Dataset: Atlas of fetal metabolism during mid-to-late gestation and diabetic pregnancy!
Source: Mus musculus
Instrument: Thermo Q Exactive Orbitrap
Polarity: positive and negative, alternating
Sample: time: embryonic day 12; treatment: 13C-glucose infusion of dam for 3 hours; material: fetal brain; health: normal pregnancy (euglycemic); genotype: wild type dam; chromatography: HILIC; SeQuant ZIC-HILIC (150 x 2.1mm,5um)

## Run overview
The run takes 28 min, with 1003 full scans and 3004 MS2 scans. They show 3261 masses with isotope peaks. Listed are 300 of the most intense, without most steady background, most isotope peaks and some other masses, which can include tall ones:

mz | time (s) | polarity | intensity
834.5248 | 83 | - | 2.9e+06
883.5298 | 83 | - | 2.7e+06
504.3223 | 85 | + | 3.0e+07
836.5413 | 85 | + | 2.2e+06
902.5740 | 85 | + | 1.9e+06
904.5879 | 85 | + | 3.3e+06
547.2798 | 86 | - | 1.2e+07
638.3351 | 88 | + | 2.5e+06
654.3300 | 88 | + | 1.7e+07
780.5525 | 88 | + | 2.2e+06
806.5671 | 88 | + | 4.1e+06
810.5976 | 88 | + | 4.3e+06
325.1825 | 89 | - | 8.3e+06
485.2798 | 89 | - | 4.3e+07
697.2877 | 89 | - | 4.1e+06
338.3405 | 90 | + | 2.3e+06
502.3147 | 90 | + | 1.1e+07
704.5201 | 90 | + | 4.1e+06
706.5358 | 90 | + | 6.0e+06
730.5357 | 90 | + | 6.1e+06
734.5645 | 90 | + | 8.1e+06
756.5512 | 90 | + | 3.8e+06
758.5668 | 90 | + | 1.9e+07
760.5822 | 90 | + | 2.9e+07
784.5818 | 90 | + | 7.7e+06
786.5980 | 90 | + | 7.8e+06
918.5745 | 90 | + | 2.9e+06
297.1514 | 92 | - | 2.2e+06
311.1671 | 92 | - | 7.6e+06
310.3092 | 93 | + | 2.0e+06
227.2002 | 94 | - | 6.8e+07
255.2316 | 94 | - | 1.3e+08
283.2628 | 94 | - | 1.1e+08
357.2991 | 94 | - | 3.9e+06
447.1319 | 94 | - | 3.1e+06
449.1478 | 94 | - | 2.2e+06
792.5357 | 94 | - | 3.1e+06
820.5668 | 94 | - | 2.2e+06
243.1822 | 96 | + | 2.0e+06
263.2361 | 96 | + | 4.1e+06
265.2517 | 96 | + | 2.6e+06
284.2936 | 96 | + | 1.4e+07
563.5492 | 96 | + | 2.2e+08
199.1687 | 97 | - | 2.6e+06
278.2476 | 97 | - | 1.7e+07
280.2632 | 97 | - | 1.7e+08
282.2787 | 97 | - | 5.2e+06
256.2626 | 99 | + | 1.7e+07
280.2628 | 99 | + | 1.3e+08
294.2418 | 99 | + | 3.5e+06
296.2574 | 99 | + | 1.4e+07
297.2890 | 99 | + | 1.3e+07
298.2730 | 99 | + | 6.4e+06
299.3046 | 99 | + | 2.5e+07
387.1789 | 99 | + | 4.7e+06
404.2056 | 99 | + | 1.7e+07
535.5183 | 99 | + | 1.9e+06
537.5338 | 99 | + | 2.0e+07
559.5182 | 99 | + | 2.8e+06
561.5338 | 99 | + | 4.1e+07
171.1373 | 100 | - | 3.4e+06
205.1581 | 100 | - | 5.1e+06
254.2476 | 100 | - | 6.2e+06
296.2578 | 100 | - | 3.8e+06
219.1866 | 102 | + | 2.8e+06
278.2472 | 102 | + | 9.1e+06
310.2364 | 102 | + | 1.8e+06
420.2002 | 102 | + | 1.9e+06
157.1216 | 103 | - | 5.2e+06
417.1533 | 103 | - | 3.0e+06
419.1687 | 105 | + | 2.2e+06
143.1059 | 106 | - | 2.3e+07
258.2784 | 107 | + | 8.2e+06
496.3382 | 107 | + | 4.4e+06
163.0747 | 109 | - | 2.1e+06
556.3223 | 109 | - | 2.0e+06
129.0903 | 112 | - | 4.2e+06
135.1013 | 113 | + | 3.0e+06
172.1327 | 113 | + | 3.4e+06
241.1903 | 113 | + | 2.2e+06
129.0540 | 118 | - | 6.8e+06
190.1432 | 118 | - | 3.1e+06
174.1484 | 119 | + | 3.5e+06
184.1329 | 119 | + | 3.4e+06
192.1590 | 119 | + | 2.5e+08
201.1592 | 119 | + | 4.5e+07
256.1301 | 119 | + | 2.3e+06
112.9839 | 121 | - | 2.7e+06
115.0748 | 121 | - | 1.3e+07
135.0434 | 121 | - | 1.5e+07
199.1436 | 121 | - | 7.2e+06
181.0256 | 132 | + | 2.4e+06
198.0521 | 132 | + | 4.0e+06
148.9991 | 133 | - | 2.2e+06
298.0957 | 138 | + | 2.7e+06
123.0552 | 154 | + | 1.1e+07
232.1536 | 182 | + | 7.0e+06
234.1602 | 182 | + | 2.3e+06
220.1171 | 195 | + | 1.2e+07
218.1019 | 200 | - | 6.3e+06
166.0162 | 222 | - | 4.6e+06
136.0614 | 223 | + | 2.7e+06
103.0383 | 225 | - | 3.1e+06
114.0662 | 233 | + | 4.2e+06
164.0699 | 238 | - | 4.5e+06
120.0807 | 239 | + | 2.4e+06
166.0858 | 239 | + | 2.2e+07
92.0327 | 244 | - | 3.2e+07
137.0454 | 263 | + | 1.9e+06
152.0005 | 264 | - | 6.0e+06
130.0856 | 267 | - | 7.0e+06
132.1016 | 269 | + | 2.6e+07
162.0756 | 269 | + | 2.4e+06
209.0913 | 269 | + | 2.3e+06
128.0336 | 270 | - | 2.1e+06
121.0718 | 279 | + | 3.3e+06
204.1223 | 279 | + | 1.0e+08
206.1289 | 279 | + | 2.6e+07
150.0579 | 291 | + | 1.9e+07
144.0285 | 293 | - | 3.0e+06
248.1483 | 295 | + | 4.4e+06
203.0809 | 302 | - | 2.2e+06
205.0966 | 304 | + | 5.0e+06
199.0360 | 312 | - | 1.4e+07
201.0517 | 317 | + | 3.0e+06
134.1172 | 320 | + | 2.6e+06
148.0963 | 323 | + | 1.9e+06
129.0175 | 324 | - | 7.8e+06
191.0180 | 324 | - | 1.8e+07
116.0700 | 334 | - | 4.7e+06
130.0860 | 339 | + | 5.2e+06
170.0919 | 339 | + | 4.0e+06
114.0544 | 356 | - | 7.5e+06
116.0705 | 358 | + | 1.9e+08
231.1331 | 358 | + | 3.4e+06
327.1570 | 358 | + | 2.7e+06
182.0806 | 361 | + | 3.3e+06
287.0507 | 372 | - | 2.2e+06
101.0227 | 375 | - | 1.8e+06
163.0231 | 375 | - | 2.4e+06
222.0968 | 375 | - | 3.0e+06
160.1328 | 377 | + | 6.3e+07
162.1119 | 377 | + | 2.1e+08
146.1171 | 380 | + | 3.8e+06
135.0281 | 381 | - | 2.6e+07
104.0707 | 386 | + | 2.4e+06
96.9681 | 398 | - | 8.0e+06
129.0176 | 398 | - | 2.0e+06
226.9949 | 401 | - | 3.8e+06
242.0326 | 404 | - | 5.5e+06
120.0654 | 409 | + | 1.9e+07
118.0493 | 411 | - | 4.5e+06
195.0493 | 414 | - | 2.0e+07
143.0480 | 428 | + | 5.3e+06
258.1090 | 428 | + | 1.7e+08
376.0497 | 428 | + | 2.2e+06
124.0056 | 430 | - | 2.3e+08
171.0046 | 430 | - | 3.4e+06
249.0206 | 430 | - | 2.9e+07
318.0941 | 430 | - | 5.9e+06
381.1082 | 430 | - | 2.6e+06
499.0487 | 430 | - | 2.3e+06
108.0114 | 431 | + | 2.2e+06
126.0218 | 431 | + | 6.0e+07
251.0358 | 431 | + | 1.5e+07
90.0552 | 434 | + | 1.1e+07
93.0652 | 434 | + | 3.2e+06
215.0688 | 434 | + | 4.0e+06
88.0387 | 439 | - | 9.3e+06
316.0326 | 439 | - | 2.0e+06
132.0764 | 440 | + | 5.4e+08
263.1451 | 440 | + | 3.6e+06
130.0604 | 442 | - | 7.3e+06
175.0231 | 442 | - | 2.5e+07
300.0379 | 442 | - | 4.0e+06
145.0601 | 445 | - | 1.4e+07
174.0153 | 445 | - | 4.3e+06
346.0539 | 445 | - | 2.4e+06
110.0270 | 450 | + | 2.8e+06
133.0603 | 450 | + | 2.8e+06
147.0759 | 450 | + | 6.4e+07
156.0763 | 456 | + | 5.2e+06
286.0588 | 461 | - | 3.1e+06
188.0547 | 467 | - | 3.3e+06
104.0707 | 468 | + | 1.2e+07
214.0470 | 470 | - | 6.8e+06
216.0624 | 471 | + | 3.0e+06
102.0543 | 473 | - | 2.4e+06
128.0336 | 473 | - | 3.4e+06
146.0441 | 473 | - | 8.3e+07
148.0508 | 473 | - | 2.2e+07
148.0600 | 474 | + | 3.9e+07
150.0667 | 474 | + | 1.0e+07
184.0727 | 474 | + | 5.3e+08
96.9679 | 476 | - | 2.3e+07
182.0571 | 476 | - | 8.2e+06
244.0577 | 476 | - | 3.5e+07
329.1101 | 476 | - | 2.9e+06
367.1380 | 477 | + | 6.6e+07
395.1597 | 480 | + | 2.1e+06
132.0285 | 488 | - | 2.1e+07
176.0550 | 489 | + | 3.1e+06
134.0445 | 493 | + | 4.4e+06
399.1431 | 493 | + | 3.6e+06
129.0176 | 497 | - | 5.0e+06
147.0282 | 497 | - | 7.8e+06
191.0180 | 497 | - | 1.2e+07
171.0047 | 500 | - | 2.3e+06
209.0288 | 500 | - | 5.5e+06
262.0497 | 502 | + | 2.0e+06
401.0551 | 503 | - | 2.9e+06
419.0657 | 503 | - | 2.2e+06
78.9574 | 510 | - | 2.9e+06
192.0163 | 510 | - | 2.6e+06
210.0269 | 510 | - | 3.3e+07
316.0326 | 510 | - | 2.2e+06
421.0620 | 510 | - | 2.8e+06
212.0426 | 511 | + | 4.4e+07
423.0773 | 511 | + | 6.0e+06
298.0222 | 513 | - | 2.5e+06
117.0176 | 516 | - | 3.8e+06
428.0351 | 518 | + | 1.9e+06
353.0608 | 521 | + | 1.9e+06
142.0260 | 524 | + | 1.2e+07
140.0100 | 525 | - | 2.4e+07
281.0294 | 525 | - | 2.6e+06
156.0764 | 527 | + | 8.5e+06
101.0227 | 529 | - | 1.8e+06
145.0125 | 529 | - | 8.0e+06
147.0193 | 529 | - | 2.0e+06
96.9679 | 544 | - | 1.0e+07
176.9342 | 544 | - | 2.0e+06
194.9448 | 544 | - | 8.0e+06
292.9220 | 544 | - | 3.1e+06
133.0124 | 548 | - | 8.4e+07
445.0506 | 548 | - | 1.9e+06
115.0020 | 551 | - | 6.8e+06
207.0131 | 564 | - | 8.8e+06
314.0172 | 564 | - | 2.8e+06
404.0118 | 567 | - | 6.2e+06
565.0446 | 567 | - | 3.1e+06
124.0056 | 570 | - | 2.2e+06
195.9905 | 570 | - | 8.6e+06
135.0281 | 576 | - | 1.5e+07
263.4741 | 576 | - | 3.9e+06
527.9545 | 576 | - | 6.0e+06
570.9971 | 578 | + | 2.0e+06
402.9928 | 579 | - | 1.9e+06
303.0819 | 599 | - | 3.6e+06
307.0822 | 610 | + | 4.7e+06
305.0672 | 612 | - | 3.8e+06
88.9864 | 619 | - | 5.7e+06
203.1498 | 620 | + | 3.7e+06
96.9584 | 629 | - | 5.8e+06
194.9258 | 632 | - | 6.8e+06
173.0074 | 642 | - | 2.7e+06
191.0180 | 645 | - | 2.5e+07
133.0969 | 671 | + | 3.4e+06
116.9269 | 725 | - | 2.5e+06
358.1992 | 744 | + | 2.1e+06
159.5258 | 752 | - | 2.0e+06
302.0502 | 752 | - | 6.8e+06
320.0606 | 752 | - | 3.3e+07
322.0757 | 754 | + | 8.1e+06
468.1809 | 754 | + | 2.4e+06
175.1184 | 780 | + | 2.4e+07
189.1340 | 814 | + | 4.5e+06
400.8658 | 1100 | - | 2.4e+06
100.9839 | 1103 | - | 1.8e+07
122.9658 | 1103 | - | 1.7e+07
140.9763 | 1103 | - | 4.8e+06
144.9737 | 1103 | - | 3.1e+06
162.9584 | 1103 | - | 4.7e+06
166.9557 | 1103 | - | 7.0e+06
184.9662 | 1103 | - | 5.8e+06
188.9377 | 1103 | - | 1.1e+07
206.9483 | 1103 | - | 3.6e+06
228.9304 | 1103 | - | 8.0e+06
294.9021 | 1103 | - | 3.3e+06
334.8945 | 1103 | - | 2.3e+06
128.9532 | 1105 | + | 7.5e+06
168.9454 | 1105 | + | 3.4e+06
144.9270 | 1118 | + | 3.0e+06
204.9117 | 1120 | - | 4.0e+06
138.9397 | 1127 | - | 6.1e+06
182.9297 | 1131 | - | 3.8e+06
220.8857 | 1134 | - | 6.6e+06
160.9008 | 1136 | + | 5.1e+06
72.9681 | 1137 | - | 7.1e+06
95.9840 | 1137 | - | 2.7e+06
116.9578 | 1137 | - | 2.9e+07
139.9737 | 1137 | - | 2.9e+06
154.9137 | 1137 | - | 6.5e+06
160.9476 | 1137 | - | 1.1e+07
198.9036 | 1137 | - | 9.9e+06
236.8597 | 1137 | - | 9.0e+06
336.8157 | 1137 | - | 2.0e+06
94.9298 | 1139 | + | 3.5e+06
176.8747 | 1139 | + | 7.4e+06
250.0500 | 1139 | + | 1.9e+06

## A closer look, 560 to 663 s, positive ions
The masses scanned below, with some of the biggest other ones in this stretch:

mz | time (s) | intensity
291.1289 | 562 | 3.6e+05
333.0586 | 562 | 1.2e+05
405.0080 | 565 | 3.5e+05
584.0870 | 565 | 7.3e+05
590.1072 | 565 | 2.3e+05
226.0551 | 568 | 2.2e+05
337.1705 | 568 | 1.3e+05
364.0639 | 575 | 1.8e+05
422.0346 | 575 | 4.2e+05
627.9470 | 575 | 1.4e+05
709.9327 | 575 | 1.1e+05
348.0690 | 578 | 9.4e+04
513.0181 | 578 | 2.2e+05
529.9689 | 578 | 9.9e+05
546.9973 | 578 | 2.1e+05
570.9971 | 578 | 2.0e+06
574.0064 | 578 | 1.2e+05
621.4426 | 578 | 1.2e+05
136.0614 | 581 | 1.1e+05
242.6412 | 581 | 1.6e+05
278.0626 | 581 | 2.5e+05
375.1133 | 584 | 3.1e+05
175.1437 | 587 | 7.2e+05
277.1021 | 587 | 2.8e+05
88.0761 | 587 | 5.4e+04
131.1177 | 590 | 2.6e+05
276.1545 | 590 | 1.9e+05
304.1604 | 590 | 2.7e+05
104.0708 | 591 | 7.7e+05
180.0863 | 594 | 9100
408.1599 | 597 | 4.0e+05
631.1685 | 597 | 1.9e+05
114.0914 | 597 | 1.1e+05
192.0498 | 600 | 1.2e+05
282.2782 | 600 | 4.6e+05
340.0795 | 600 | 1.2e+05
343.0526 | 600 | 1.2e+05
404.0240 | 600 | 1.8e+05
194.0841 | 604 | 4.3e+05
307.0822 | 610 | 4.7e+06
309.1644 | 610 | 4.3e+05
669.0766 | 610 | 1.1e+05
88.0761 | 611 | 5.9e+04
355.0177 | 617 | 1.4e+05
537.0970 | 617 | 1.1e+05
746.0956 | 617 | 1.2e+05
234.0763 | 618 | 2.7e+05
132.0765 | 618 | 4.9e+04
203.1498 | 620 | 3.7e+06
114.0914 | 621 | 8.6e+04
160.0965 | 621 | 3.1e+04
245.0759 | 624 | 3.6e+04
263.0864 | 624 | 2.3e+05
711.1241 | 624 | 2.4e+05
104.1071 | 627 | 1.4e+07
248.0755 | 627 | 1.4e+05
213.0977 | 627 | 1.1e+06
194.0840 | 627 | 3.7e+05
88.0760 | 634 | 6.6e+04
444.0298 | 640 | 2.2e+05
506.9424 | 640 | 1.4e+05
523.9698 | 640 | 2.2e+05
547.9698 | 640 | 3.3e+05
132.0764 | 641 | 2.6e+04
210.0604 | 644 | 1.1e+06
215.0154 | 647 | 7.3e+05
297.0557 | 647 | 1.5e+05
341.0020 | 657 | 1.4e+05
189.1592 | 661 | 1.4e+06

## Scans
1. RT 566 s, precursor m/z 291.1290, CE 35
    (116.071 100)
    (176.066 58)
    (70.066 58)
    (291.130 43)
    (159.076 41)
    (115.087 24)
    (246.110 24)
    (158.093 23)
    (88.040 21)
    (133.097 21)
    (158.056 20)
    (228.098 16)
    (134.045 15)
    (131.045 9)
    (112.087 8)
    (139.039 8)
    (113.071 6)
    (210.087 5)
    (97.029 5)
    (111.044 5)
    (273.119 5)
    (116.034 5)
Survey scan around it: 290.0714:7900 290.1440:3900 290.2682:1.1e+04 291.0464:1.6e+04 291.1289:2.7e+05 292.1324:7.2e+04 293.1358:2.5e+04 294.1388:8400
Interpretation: C10H18N4O6, seen as [M+H]+; assigned to Argininosuccinic acid, N=C(NCCCC(N)C(=O)O)NC(CC(=O)O)C(=O)O. Estimated probability 0.99. Class: Carboxylic acids and derivatives.
Structure candidates for C10H18N4O6 [M+H]+, most likely first:
0.99 Argininosuccinic acid, N=C(NCCCC(N)C(=O)O)NC(CC(=O)O)C(=O)O
0.01 other
Assigned peaks:
291.130: C10H19N4O6+ precursor
273.119: C10H17N4O5+ (loss of H2O)
246.110: C9H16N3O5+ (loss of CH3NO)
228.098: C9H14N3O4+ (loss of CH5NO2)
210.087: C9H12N3O3+
176.066: C5H10N3O4+ (loss of C5H9NO2)
159.076: C6H11N2O3+ (loss of C4H8N2O3)
158.093: C6H12N3O2+ (loss of C4H7NO4)
158.056: C5H8N3O3+ (loss of C5H11NO3)
139.039: C7H7O3+ (loss of C3H12N4O3)
134.045: C4H8NO4+ (loss of C6H11N3O2)
133.097: C5H13N2O2+ (loss of C5H6N2O4)
131.045: C4H7N2O3+ (loss of C6H12N2O3)
116.071: C5H10NO2+ (loss of C5H9N3O4)
116.034: C4H6NO3+ (loss of C6H13N3O3)
115.087: C5H11N2O+ (loss of C5H8N2O5)
113.071: C5H9N2O+ (loss of C5H10N2O5)
112.087: C5H10N3+ (loss of C5H9NO6)
111.044: C6H7O2+ (loss of C4H12N4O4)
97.029: C5H5O2+ (loss of C5H14N4O4)
88.040: C3H6NO2+
70.066: C4H8N+

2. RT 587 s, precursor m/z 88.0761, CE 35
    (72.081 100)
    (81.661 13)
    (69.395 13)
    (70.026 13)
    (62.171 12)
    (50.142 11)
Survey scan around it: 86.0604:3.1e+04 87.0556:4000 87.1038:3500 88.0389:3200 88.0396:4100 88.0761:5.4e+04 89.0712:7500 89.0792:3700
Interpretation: The ion is C4H10NO+. This scan alone may not settle the call.

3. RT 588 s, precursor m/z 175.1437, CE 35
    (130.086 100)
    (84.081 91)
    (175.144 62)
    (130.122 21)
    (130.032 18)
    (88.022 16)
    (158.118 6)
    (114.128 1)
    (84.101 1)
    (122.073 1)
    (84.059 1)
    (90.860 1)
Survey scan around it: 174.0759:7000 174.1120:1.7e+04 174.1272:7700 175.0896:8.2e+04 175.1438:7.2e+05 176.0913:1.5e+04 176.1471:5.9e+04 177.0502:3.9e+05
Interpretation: C8H19N2O2+; most likely C8H18N2O2 as [M+H]+. No structure assigned. Estimated probability 0.81. Class: Carboxylic acids and derivatives.
Structure candidates for C8H18N2O2 [M+H]+, most likely first:
0.38 N6,N6-Dimethyllysine, CN(C)CCCCC(N)C(=O)O
0.05 2-amino-6-(ethylamino)hexanoic acid, CCNCCCCC(N)C(=O)O
0.57 other
Assigned peaks:
175.144: C8H19N2O2+ precursor
158.118: C8H16NO2+ (loss of NH3)
130.122: C7H16NO+ (loss of CH3NO)
130.086: C6H12NO2+ (loss of C2H7N)
84.081: C5H10N+ (loss of C3H9NO2)

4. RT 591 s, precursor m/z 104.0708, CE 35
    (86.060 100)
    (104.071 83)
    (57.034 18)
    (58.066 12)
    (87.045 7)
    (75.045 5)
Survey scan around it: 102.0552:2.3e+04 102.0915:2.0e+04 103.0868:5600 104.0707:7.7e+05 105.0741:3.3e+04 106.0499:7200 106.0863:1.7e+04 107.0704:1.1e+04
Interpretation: [M+H]+ of C4H9NO2; best candidate, uncertain: 3-aminoisobutanoic acid, CC(CN)C(=O)O. Estimated probability 0.62.
Structure candidates for C4H9NO2 [M+H]+, most likely first:
0.62 3-aminoisobutanoic acid, CC(CN)C(=O)O
0.38 other
Assigned peaks:
104.071: C4H10NO2+ precursor
87.045: C4H7O2+ (loss of NH3)
86.060: C4H8NO+ (loss of H2O)
75.045: C3H7O2+ (loss of CH3N)
58.066: C3H8N+ (loss of CH2O2)
57.034: C3H5O+ (loss of CH5NO)

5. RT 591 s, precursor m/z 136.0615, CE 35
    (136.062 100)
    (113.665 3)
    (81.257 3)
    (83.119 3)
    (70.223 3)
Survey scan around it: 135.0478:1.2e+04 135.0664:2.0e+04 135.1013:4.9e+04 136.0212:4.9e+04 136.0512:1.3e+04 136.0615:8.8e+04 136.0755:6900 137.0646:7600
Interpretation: Ion formula probably C5H6N5+. This scan alone may not settle the call.

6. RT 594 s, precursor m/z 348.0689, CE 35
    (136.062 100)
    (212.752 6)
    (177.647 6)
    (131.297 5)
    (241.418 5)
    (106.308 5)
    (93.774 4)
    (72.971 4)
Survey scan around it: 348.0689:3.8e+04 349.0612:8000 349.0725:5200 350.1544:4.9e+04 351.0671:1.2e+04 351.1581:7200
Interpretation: C10H15N5O7P+; most likely C10H14N5O7P as [M+H]+. No structure assigned. Estimated probability 0.72.

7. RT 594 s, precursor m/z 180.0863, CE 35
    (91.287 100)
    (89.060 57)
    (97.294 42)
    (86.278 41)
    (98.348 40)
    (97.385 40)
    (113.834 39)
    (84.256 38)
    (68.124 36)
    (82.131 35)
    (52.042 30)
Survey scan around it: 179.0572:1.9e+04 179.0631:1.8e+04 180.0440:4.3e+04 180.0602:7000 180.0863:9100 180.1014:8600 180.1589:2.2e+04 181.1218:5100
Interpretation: The ion is C6H14NO5+. This scan alone may not settle the call. Some main peaks are unassigned, so the spectrum may be mixed. The spectrum may be mixed.

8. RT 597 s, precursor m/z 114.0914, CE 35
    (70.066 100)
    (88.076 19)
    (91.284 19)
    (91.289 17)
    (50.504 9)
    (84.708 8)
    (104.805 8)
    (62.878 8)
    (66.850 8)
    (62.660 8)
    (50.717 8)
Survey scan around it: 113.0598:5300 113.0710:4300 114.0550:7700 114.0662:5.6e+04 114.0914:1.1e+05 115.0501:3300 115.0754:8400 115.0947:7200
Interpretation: C6H12NO+; most likely C6H11NO as [M+H]+. No structure assigned. Estimated probability 0.86.
Structure candidates for C6H13NO2 [M+H-H2O]+, most likely first:
0.16 4-(2-Hydroxyethyl)morpholine, OCCN1CCOCC1
0.84 other
Assigned peaks:
88.076: C4H10NO+ (loss of C2H2)
70.066: C4H8N+ (loss of C2H4O)

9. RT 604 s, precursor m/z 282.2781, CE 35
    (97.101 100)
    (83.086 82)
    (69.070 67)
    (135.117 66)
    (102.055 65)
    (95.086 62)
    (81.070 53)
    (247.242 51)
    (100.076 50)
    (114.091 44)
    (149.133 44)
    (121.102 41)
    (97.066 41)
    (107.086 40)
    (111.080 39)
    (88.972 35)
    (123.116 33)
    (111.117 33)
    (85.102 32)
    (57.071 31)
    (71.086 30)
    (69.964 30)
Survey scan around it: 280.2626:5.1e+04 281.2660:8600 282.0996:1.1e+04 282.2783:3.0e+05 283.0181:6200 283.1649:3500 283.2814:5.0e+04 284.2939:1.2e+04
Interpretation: C18H36NO+; most likely C18H35NO as [M+H]+. No structure assigned. Estimated probability 0.73. Class: Fatty Acyls.
Assigned peaks:
247.242: C18H31+ (loss of H2O + NH3)
149.133: C11H17+
135.117: C10H15+
123.116: C9H15+ (loss of C9H21NO)
121.102: C9H13+
114.091: C6H12NO+ (loss of C12H24)
111.117: C8H15+ (loss of C10H21NO)
111.080: C7H11O+ (loss of C11H25N)
107.086: C8H11+
100.076: C5H10NO+ (loss of C13H26)
97.101: C7H13+ (loss of C11H23NO)
97.066: C6H9O+ (loss of C12H27N)
95.086: C7H11+ (loss of C11H25NO)
85.102: C6H13+ (loss of C12H23NO)
83.086: C6H11+ (loss of C12H25NO)
81.070: C6H9+
71.086: C5H11+
69.070: C5H9+
57.071: C4H9+

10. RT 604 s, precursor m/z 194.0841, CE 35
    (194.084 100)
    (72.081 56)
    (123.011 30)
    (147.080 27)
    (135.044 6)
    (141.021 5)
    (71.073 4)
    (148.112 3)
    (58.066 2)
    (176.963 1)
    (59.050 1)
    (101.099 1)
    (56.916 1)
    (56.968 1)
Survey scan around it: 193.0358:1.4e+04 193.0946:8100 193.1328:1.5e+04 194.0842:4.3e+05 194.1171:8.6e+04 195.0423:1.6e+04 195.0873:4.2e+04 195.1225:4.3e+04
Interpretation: Ion formula probably C7H16NO3S+. Estimated probability 0.77.
Assigned peaks:
194.084: C7H16NO3S+ precursor
123.011: C3H7O3S+ (loss of C4H9N)
72.081: C4H10N+ (loss of C3H6O3S)

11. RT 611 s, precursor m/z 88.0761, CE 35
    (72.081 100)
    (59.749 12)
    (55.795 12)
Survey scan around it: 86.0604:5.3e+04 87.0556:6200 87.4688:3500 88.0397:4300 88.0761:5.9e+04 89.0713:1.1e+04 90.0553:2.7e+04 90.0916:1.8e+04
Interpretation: The ion is C4H10NO+. This scan alone may not settle the call.

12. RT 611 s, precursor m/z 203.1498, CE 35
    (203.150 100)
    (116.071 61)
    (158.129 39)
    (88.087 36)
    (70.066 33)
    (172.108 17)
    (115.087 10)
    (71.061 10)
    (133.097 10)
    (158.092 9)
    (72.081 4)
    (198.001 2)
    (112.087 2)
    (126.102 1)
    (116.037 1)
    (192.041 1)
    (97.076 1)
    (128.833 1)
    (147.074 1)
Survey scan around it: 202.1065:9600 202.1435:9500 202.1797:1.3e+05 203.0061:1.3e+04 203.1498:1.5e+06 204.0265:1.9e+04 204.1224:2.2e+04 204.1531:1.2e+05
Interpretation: [M+H]+ of C8H18N4O2; best candidate, uncertain: Symmetric dimethylarginine, CN=C(NC)NCCCC(N)C(=O)O. Estimated probability 0.53.
Structure candidates for C8H18N4O2 [M+H]+, most likely first:
0.53 Symmetric dimethylarginine, CN=C(NC)NCCCC(N)C(=O)O
0.12 N,N-dimethylarginine, [H]N=C(NCCCC(N)C(=O)O)N(C)C
0.35 other
Assigned peaks:
203.150: C8H19N4O2+ precursor
172.108: C7H14N3O2+ (loss of CH5N)
158.129: C7H16N3O+ (loss of CH3NO)
158.092: C6H12N3O2+ (loss of C2H7N)
133.097: C5H13N2O2+ (loss of C3H6N2)
116.071: C5H10NO2+ (loss of C3H9N3)
115.087: C5H11N2O+ (loss of C3H8N2O)
88.087: C3H10N3+ (loss of C5H9NO2)
72.081: C4H10N+ (loss of C4H9N3O2)
71.061: C3H7N2+ (loss of C5H12N2O2)
70.066: C4H8N+ (loss of C4H11N3O2)

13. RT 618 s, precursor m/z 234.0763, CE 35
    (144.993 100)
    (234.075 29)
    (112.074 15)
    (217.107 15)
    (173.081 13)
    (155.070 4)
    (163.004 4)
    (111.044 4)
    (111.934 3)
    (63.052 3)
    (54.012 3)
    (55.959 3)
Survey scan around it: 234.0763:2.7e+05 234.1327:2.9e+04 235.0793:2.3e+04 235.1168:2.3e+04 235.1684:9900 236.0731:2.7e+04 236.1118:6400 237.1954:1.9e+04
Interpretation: [M+Na]+ of C7H17NO4S; best candidate, uncertain: C[N+](C)(CCO)CCCS(=O)(=O)[O-]. Estimated probability 0.59. Class: Organic sulfonic acids and derivatives.
Structure candidates for C7H17NO4S [M+Na]+, most likely first:
0.59 C[N+](C)(CCO)CCCS(=O)(=O)[O-]
0.41 other
Assigned peaks:
234.075: C7H17NNaO4S+ precursor
144.993: C3H6NaO3S+ (loss of C4H11NO)
112.074: C4H11NNaO+ (loss of C3H6O3S)

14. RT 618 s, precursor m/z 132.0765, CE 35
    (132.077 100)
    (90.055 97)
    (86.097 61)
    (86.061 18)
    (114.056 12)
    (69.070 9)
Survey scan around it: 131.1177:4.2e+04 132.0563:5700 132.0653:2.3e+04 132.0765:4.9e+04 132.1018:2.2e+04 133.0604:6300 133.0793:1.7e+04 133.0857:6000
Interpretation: Small ions: 90.055 C3H8NO2+, 86.061 C4H8NO+, 69.070 C5H9+. Formula: undetermined. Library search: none. The spectrum may be mixed.

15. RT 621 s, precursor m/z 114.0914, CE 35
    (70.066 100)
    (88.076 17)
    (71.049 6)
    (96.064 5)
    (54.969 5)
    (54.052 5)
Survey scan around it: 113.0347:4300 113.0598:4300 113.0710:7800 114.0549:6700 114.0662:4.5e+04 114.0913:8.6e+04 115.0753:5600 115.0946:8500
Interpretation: C6H12NO+; most likely C6H11NO as [M+H]+. No structure assigned. Estimated probability 0.73.
Structure candidates for C6H11NO [M+H]+, most likely first:
0.12 2,4,5-trimethyl-2,5-dihydro-1,3-oxazole, CC1=NC(C)OC1C
0.88 other
Assigned peaks:
88.076: C4H10NO+ (loss of C2H2)
71.049: C4H7O+ (loss of C2H5N)
70.066: C4H8N+ (loss of C2H4O)

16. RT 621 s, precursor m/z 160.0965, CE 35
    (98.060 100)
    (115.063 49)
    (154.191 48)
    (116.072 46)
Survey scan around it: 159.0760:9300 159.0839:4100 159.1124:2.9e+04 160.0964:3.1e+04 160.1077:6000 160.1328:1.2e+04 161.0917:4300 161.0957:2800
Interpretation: C7H14NO3+; most likely C7H13NO3 as [M+H]+. No structure assigned. Estimated probability 0.84.
Structure candidates for C7H13NO3 [M+H]+, most likely first:
0.08 8-azabicyclo[3.2.1]octane-1,2,7-triol, OC1CCC2CC(O)C1(O)N2
0.08 OC1CC(O)C2NC1CC2O (in silico)
0.03 OC1CC2CC(O)C(N2)C1O (in silico)
0.81 other
Assigned peaks:
116.072: C5H10NO2+ (loss of C2H4O)
98.060: C5H8NO+ (loss of C2H6O2)

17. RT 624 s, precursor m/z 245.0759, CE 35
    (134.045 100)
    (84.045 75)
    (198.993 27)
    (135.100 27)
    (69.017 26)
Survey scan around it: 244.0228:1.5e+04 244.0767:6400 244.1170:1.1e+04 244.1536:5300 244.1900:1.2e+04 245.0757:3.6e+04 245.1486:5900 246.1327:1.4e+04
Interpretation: The ion is C9H13N2O6+. Estimated probability 0.91. Class: Carboxylic acids and derivatives.
Structure candidates for C9H12N2O6 [M+H]+, most likely first:
0.36 PyroGlu-Asp, O=C(O)CC(NC(=O)C1CCC(=O)N1)C(=O)O
0.64 other
Assigned peaks:
134.045: C4H8NO4+ (loss of C5H5NO2)
84.045: C4H6NO+ (loss of C5H7NO5)

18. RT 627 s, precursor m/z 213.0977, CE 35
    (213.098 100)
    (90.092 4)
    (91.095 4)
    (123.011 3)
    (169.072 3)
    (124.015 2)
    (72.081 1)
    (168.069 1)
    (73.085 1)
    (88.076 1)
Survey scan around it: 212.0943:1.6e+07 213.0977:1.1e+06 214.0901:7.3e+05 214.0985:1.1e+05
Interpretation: The ion is C7H18NO4S+. Estimated probability 0.98. Class: Organic sulfonic acids and derivatives. The selected precursor is its M+1 isotope peak.

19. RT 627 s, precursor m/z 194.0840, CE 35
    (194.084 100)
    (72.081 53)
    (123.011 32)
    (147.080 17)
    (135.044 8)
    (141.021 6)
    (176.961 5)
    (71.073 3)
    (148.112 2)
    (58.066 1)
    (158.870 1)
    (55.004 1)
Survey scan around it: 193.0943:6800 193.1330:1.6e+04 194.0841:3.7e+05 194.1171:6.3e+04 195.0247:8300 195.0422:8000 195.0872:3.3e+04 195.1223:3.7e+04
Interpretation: Ion formula probably C7H16NO3S+. Estimated probability 0.77.
Assigned peaks:
194.084: C7H16NO3S+ precursor
123.011: C3H7O3S+ (loss of C4H9N)
72.081: C4H10N+ (loss of C3H6O3S)

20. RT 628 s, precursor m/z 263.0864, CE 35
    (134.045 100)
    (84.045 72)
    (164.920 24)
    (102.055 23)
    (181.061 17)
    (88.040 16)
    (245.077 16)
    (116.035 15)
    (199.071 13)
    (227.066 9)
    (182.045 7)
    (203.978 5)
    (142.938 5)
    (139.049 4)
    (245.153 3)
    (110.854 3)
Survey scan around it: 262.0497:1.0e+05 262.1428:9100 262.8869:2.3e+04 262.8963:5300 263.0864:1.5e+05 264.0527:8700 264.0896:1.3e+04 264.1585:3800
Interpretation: [M+H]+ of C9H14N2O7; probably NC(CCC(=O)O)C(=O)NC(CC(=O)O)C(=O)O or a near isomer. Estimated probability 0.70. Class: Carboxylic acids and derivatives.
Assigned peaks:
245.077: C9H13N2O6+ (loss of H2O)
227.066: C9H11N2O5+ (loss of 2 H2O)
199.071: C8H11N2O4+ (loss of CH2O2 + H2O)
182.045: C8H8NO4+
181.061: C8H9N2O3+
134.045: C4H8NO4+ (loss of C5H7NO3)
116.035: C4H6NO3+ (loss of C5H9NO4)
102.055: C4H8NO2+ (loss of C5H7NO5)
88.040: C3H6NO2+ (loss of C6H9NO5)
84.045: C4H6NO+ (loss of C5H9NO6)

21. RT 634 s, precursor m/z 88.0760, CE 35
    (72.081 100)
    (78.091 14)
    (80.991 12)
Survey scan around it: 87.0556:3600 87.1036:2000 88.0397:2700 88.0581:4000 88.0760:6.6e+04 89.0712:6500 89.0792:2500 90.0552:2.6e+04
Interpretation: The ion is C4H10NO+. This scan alone may not settle the call.

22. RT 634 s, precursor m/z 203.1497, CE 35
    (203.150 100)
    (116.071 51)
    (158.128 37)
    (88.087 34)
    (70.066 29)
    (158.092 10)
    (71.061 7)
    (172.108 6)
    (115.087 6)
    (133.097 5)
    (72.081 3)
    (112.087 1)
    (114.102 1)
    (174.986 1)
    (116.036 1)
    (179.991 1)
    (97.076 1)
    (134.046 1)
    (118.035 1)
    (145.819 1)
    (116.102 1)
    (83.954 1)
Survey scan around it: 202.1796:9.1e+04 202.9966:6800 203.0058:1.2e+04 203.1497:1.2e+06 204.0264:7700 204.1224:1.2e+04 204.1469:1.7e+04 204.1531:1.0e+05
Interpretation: [M+H]+ of C8H18N4O2; best candidate, uncertain: Symmetric dimethylarginine, CN=C(NC)NCCCC(N)C(=O)O. Estimated probability 0.53. Class: Carboxylic acids and derivatives.
Structure candidates for C8H18N4O2 [M+H]+, most likely first:
0.53 Symmetric dimethylarginine, CN=C(NC)NCCCC(N)C(=O)O
0.12 N,N-dimethylarginine, [H]N=C(NCCCC(N)C(=O)O)N(C)C
0.35 other
Assigned peaks:
203.150: C8H19N4O2+ precursor
172.108: C7H14N3O2+ (loss of CH5N)
158.128: C7H16N3O+ (loss of CH3NO)
158.092: C6H12N3O2+ (loss of C2H7N)
133.097: C5H13N2O2+ (loss of C3H6N2)
116.071: C5H10NO2+ (loss of C3H9N3)
115.087: C5H11N2O+ (loss of C3H8N2O)
88.087: C3H10N3+ (loss of C5H9NO2)
72.081: C4H10N+ (loss of C4H9N3O2)
71.061: C3H7N2+ (loss of C5H12N2O2)
70.066: C4H8N+ (loss of C4H11N3O2)

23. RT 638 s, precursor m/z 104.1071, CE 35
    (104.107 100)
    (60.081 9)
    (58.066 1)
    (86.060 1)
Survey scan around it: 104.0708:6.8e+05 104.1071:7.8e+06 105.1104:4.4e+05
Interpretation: [M]+ of C5H14NO, probably Choline, C[N+](C)(C)CCO. Estimated probability 0.89.
Structure candidates for C5H14NO [M]+, most likely first:
0.89 Choline, C[N+](C)(C)CCO
0.11 other
Assigned peaks:
104.107: C5H14NO+ precursor
60.081: C3H10N+ protonated trimethylamine
58.066: C3H8N+ dimethyliminium

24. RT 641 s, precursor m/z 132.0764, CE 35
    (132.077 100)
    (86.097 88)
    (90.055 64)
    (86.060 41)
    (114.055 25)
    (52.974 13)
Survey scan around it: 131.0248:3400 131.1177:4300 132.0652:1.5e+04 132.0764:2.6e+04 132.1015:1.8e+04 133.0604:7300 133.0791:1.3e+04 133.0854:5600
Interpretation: Small ions: 90.055 C3H8NO2+, 86.060 C4H8NO+. Formula: undetermined. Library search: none. The spectrum may be mixed.

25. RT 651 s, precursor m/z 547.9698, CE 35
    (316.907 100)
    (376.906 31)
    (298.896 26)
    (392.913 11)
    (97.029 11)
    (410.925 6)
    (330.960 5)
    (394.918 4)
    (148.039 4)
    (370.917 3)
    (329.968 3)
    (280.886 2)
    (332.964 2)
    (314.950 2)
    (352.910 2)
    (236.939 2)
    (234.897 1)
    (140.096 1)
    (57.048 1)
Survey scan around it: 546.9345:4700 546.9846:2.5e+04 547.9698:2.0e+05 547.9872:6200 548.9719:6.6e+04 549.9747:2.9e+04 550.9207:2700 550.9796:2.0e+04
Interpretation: Likely inorganic or metal-containing ion. Estimated probability 0.80.

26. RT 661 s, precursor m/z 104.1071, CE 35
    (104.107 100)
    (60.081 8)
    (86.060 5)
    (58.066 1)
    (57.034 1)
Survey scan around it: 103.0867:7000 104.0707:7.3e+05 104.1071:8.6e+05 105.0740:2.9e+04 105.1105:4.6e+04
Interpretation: [M]+ of C5H14NO, probably Choline, C[N+](C)(C)CCO. Estimated probability 0.89. Class: Organonitrogen compounds.
Structure candidates for C5H14NO [M]+, most likely first:
0.89 Choline, C[N+](C)(C)CCO
0.11 other
Assigned peaks:
104.107: C5H14NO+ precursor
60.081: C3H10N+ protonated trimethylamine
58.066: C3H8N+ dimethyliminium
57.034: C3H5O+

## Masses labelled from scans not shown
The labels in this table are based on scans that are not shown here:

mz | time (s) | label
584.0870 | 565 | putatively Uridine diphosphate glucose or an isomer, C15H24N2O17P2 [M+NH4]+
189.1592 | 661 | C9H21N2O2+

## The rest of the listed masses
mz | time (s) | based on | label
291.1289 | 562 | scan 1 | Argininosuccinic acid, C10H18N4O6 [M+H]+
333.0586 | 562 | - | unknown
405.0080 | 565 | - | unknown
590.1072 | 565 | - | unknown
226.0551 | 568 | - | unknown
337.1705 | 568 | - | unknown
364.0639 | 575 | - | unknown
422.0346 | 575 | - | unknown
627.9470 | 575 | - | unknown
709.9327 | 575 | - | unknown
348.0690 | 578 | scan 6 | probably C10H14N5O7P [M+H]+
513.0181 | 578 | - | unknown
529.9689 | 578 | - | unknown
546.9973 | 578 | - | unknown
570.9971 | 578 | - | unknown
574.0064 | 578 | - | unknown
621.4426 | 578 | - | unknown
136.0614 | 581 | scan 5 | tentatively C5H6N5+
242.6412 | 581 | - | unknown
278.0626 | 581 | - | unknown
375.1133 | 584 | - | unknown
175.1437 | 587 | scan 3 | probably C8H18N2O2 [M+H]+
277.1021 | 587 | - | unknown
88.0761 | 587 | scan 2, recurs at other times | probably C4H10NO+ (perhaps background, or a peak's tail)
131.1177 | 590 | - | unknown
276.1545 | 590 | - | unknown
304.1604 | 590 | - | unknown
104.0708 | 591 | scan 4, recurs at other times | tentatively 3-aminoisobutanoic acid, C4H9NO2 [M+H]+ (perhaps background, or a peak's tail)
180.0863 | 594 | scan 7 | probably C6H14NO5+ (the spectrum may be mixed)
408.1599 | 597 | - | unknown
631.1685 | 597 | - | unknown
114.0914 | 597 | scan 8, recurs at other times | probably C6H11NO [M+H]+ (perhaps background, or a peak's tail)
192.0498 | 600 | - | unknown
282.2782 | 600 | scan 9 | probably C18H35NO [M+H]+
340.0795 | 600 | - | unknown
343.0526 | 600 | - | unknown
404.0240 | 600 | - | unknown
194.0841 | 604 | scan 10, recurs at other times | tentatively C7H16NO3S+ (perhaps background, or a peak's tail)
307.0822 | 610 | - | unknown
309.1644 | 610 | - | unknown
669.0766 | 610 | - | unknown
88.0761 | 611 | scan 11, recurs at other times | probably C4H10NO+ (perhaps background, or a peak's tail)
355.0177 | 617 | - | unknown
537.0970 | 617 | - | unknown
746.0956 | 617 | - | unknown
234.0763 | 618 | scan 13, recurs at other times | tentatively C[N+](C)(CCO)CCCS(=O)(=O)[O-], C7H17NO4S [M+Na]+, usually a lab contaminant (perhaps background, or a peak's tail)
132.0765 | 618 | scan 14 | unknown
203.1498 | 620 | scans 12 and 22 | tentatively Symmetric dimethylarginine, C8H18N4O2 [M+H]+
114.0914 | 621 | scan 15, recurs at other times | probably C6H11NO [M+H]+ (perhaps background, or a peak's tail)
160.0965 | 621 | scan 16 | probably C7H13NO3 [M+H]+
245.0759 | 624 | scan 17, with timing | probably [M+H-H2O]+ of the molecule that gives 263.0864 (likely NC(CCC(=O)O)C(=O)NC(CC(=O)O)C(=O)O or an isomer)
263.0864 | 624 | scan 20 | likely NC(CCC(=O)O)C(=O)NC(CC(=O)O)C(=O)O or an isomer, C9H14N2O7 [M+H]+
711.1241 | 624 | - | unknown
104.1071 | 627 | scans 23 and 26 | likely Choline, C5H14NO [M]+
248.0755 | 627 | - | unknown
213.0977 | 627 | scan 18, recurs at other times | perhaps an isotope peak of C7H18NO4S+ (perhaps background, or a peak's tail)
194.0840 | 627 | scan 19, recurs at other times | tentatively C7H16NO3S+ (perhaps background, or a peak's tail)
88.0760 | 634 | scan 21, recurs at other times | probably C4H10NO+ (perhaps background, or a peak's tail)
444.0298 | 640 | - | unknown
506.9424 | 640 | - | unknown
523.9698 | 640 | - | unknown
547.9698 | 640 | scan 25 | probably an inorganic or metal-containing ion
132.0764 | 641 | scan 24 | unknown
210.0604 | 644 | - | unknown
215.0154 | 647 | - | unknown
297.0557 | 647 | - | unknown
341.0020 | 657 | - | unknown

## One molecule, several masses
- At 624 s, 2 masses probably come from one molecule, likely NC(CCC(=O)O)C(=O)NC(CC(=O)O)C(=O)O or an isomer (C9H14N2O7): 263.0864 [M+H]+ and 245.0759 [M+H-H2O]+.